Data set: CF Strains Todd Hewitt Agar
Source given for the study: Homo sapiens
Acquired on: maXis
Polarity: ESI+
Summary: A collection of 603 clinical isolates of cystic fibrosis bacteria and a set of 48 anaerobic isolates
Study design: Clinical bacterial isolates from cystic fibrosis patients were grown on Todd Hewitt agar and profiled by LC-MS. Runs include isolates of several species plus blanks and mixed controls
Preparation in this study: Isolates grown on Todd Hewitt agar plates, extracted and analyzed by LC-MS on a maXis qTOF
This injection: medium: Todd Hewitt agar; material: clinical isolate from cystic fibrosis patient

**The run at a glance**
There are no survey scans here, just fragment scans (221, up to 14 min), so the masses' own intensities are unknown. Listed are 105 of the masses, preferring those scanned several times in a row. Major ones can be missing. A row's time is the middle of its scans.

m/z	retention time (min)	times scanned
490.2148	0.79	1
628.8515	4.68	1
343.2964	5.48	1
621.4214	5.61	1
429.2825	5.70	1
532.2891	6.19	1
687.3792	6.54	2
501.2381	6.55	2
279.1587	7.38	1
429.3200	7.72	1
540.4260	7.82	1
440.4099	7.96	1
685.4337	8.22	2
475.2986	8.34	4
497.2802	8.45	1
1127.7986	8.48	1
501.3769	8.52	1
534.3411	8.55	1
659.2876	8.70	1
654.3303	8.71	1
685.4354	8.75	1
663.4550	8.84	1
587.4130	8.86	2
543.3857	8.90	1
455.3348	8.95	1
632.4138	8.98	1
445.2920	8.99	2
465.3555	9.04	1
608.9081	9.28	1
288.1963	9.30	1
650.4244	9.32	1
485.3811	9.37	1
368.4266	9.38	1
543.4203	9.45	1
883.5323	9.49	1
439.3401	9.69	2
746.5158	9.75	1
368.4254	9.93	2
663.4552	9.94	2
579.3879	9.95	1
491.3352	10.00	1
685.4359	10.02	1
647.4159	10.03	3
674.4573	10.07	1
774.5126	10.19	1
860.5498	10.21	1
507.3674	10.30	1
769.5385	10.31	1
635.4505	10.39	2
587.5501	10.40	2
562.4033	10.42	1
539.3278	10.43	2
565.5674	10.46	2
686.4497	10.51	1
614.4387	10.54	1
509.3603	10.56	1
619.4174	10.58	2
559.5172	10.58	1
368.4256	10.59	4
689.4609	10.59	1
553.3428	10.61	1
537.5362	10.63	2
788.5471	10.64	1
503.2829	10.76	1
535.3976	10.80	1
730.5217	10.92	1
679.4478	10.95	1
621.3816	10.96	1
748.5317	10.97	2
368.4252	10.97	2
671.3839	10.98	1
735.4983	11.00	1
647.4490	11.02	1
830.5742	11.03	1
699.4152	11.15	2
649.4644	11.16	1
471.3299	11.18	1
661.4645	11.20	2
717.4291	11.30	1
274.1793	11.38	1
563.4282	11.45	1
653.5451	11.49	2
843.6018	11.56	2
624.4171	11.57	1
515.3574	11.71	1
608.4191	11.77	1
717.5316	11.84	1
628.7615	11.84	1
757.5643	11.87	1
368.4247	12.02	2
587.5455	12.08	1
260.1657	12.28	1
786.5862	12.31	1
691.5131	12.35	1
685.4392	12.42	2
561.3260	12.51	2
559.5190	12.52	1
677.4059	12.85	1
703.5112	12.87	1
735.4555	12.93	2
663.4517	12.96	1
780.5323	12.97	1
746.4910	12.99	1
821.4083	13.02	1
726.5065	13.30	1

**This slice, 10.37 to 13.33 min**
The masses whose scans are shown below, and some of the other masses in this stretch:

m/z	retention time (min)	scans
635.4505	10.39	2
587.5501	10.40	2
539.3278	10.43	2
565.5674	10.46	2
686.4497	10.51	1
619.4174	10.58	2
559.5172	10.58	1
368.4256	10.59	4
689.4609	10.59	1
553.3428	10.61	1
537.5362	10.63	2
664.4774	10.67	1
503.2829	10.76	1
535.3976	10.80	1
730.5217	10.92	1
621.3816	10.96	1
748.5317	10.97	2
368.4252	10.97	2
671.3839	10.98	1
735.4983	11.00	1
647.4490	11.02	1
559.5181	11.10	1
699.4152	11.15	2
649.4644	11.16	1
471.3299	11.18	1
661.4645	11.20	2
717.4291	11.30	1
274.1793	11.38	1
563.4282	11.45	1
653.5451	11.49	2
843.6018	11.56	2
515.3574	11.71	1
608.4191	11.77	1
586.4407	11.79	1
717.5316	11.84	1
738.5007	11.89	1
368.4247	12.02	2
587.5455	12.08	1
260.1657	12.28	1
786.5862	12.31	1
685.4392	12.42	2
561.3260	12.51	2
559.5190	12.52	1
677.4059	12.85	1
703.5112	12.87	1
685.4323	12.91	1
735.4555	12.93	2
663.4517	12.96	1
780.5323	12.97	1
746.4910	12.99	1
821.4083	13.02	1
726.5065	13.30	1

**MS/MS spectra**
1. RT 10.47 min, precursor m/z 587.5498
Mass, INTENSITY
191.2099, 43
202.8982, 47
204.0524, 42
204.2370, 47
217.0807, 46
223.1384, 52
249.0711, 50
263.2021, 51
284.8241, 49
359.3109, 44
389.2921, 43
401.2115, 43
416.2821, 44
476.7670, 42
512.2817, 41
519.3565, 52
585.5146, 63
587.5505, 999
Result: Tentative composition C36H72N2NaO2+. This ion alone may not settle the call.

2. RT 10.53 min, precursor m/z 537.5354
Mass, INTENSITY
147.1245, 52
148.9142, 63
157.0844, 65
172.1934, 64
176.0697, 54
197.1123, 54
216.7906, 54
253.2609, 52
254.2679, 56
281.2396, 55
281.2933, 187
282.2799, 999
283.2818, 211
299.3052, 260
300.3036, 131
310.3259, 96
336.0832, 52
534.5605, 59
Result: C34H69N2O2+; most likely C34H68N2O2 as [M+H]+. No structure assigned.
Ranked candidates for C34H68N2O2 [M+H]+:
  N-[2-(hexadecanoylamino)ethyl]hexadecanamide, CCCCCCCCCCCCCCCC(=O)NCCNC(=O)CCCCCCCCCCCCCCC (0.38)
  2-hexyl-N-[2-(2-hexyldecanoylamino)ethyl]decanamide, CCCCCCCCC(CCCCCC)C(=O)NCCNC(=O)C(CCCCCC)CCCCCCCC (0.03)
  not listed (0.59)
Annotated peaks:
  299.3052 C18H39N2O+
  282.2799 C18H36NO+
  281.2933 C18H37N2+
  253.2609 C16H33N2+

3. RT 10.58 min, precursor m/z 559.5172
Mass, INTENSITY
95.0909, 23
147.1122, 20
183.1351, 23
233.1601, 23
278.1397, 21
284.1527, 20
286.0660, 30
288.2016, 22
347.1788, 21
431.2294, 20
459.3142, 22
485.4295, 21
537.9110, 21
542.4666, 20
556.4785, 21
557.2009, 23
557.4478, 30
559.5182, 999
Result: Appears at about the same time as scan 2, and the two masses fit one molecule, C34H68N2O2, as [M+H]+ there and [M+Na]+ here. The ion is then C34H68N2NaO2+.

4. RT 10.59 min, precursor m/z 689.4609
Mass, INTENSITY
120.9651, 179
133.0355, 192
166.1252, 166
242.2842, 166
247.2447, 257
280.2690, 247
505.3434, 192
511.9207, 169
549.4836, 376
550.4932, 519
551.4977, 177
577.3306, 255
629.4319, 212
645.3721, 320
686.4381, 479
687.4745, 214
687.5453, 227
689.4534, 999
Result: No annotation.

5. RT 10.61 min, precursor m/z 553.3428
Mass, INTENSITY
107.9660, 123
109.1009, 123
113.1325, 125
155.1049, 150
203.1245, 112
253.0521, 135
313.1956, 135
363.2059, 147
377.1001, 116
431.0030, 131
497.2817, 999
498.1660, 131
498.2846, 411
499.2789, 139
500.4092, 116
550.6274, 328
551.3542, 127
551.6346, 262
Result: Mass differences fit C4H8 to 497.2817. Low-mass fragments fit 113.1325 C8H17+, 109.1009 C8H13+.

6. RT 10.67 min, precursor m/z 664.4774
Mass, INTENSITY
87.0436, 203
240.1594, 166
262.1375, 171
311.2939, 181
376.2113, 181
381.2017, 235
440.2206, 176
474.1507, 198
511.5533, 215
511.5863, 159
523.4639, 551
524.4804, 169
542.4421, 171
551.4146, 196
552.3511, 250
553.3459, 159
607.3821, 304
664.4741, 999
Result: Low-mass fragments fit 87.0436 C4H7O2+.

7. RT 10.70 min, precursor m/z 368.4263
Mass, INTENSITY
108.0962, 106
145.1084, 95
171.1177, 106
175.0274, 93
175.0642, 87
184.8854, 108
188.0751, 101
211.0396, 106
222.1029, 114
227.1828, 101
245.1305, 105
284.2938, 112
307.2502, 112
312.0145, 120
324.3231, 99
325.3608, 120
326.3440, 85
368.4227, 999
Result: The ion is C25H54N+. A better scan would help confirm this.

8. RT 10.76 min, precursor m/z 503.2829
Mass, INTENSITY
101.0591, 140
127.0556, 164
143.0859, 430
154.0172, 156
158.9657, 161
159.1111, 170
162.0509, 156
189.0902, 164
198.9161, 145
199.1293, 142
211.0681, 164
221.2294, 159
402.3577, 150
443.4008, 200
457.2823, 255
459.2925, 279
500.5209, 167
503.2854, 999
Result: Mass differences fit CO2 to 459.2925. Low-mass fragments fit 143.0859 C11H11+.

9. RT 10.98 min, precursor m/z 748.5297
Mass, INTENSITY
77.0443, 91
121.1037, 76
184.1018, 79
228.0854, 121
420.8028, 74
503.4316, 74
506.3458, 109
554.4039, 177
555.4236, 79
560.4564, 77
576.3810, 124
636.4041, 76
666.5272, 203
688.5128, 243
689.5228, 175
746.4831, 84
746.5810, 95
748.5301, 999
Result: Tentative composition C41H75NNaO9+. This ion alone may not settle the call.
Annotated peaks:
  748.5301 C41H75NNaO9+ precursor
  636.4041 C33H59NNaO9+
  576.3810 C31H55NNaO7+

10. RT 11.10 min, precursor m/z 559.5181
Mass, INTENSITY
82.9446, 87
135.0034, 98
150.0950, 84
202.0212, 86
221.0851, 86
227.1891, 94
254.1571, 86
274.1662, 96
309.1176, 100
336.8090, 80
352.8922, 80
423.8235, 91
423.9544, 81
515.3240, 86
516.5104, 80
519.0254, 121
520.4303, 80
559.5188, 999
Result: Tentative composition C34H68N2NaO2+. This ion alone may not settle the call.

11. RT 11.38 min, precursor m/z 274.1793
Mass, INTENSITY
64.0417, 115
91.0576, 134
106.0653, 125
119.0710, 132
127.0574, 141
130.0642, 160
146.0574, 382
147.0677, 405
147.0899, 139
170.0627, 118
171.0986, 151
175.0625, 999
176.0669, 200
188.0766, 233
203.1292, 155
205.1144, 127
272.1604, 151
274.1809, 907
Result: C17H24NO2+; most likely C17H23NO2 as [M+H]+. No structure assigned.

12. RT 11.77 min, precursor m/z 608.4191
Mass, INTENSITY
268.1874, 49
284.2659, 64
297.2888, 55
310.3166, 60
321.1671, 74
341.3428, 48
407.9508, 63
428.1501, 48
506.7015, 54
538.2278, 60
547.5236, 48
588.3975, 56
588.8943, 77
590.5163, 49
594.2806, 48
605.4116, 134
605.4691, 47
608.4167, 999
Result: Tentative composition C38H55N3NaO2+. This ion alone may not settle the call.

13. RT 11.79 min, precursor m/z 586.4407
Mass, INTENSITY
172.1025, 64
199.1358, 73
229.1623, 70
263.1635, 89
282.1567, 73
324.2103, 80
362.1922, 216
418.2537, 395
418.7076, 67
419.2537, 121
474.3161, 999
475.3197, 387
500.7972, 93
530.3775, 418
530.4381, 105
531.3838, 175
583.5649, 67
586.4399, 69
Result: Tentative composition C38H56N3O2+. A better scan would help confirm this.

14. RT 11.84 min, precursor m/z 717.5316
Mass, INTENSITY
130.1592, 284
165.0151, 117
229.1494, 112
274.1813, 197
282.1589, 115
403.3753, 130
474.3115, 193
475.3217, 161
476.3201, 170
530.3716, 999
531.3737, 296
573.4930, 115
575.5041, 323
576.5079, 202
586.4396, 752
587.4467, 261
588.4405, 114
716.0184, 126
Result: Mass differences fit C2H8NO4P to 576.5079. Low-mass fragments fit 130.1592 C8H20N+.

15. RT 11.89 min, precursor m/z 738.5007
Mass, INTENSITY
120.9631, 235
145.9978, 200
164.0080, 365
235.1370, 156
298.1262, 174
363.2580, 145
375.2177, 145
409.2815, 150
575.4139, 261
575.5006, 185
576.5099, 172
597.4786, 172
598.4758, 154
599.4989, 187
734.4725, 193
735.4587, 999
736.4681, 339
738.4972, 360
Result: Tentative composition C39H74NNaO8P+. This ion alone may not settle the call.

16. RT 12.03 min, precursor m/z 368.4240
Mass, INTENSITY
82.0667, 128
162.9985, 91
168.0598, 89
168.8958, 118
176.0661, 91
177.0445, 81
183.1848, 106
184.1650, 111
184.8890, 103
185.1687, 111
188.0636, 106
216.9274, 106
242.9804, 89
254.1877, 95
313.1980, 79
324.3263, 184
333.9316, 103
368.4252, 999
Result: Tentative composition C25H54N+. A better scan would help confirm this.

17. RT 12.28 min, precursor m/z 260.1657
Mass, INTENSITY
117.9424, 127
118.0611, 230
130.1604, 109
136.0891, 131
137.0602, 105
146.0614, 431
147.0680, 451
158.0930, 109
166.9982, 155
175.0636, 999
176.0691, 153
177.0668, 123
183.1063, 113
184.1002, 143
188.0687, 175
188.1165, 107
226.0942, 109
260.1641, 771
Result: [M+H]+ of C16H21NO2; a weak lead is 2-heptyl-3-hydroxy-4(1H)-Quinolone, CCCCCCCc1nc2ccccc2c(O)c1O or something close to it.

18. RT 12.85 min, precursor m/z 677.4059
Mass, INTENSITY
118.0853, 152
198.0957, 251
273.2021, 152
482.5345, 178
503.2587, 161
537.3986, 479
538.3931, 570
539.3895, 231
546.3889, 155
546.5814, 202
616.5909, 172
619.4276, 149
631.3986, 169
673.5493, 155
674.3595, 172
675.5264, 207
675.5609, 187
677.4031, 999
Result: Mass differences fit CH2O2 to 631.3986. Low-mass fragments fit 118.0853 C5H12NO2+.

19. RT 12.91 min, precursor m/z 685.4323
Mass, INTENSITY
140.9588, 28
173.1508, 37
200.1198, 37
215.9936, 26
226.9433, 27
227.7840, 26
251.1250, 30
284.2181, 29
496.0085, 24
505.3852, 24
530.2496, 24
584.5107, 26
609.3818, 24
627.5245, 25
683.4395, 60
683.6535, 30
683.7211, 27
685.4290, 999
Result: The ion is C42H63NaO4P+. This ion alone may not settle the call.

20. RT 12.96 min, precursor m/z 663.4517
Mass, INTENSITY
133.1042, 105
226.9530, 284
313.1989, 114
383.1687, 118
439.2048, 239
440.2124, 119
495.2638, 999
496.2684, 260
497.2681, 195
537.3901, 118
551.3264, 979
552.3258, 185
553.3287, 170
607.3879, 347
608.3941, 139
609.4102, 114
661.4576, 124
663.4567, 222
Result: [M+H]+ of C42H63O4P; a weak lead is Tris(2,4-di-tert-butylphenyl)phosphate, CC(C)(C)c1ccc(OP(=O)(Oc2ccc(C(C)(C)C)cc2C(C)(C)C)Oc2ccc(C(C)(C)C)cc2C(C)(C)C)c(C(C)(C)C)c1 or something close to it.
Ranked candidates for C42H63O4P [M+H]+:
  Tris(2,4-di-tert-butylphenyl)phosphate, CC(C)(C)c1ccc(OP(=O)(Oc2ccc(C(C)(C)C)cc2C(C)(C)C)Oc2ccc(C(C)(C)C)cc2C(C)(C)C)c(C(C)(C)C)c1 (0.43)
  tris(2,6-ditert-butylphenyl) phosphate, CC(C)(C)c1cccc(C(C)(C)C)c1OP(=O)(Oc1c(C(C)(C)C)cccc1C(C)(C)C)Oc1c(C(C)(C)C)cccc1C(C)(C)C (0.05)
  tris(2,5-ditert-butylphenyl) phosphate, CC(C)(C)c1ccc(C(C)(C)C)c(OP(=O)(Oc2cc(C(C)(C)C)ccc2C(C)(C)C)Oc2cc(C(C)(C)C)ccc2C(C)(C)C)c1 (0.03)
  not listed (0.49)
Annotated peaks:
  663.4567 C42H64O4P+ precursor
  607.3879 C38H56O4P+ (C4H8 lost)
  551.3264 C34H48O4P+
  495.2638 C30H40O4P+
  439.2048 C26H32O4P+

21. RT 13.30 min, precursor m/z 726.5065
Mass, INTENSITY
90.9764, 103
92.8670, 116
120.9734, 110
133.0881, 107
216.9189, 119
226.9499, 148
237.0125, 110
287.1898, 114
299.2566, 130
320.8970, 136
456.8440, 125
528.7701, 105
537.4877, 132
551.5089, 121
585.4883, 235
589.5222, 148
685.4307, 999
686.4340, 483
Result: Tentative composition C40H73NO8P+. Much of the strong signal is not assigned to this ion.

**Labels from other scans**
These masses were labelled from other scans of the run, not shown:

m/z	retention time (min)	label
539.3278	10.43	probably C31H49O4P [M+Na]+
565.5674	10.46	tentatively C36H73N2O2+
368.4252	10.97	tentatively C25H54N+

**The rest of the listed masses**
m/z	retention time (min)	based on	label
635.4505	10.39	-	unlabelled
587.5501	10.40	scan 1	tentatively C36H72N2NaO2+
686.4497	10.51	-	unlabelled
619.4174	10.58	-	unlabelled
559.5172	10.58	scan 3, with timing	probably [M+Na]+ of the molecule that gives 537.5362 (C34H68N2O2)
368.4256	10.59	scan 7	probably C25H54N+
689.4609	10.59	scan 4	unlabelled
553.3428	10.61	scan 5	unlabelled
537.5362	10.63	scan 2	probably C34H68N2O2 [M+H]+
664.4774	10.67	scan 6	unlabelled
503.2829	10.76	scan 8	unlabelled
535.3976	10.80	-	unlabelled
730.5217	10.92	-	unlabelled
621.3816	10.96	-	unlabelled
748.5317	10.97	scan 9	tentatively C41H75NNaO9+
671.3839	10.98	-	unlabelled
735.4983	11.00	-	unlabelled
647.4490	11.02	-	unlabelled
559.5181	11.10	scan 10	tentatively C34H68N2NaO2+
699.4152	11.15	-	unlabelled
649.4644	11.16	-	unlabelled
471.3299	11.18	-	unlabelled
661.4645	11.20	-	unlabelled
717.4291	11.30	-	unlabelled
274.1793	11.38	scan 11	probably C17H23NO2 [M+H]+
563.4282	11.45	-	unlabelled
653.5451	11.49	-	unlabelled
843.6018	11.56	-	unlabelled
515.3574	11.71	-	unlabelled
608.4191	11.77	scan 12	tentatively C38H55N3NaO2+
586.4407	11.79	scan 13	tentatively C38H56N3O2+
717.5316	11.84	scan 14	unlabelled
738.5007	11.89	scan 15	tentatively C39H74NNaO8P+
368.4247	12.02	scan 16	tentatively C25H54N+
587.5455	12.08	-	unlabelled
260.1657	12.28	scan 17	tentatively 2-heptyl-3-hydroxy-4(1H)-Quinolone or an isomer, C16H21NO2 [M+H]+
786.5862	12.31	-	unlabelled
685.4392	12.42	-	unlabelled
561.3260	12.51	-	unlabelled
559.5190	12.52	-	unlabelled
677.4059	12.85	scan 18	unlabelled
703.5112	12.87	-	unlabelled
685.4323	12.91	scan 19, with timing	probably [M+Na]+ of the molecule that gives 663.4517 (tentatively Tris(2,4-di-tert-butylphenyl)phosphate or an isomer), usually a lab contaminant
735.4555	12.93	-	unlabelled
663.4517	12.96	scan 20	tentatively Tris(2,4-di-tert-butylphenyl)phosphate or an isomer, C42H63O4P [M+H]+, usually a lab contaminant
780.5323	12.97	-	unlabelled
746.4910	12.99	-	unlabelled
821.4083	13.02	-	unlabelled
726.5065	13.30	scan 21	tentatively C40H73NO8P+ (the spectrum may be mixed)

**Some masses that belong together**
- At 10.63 min, 2 masses probably come from one molecule, C34H68N2O2: 537.5362 [M+H]+ and 559.5172 [M+Na]+.
- At 12.96 min, 2 masses probably come from one molecule, tentatively Tris(2,4-di-tert-butylphenyl)phosphate or an isomer (C42H63O4P), usually a lab contaminant: 663.4517 [M+H]+ and 685.4323 [M+Na]+.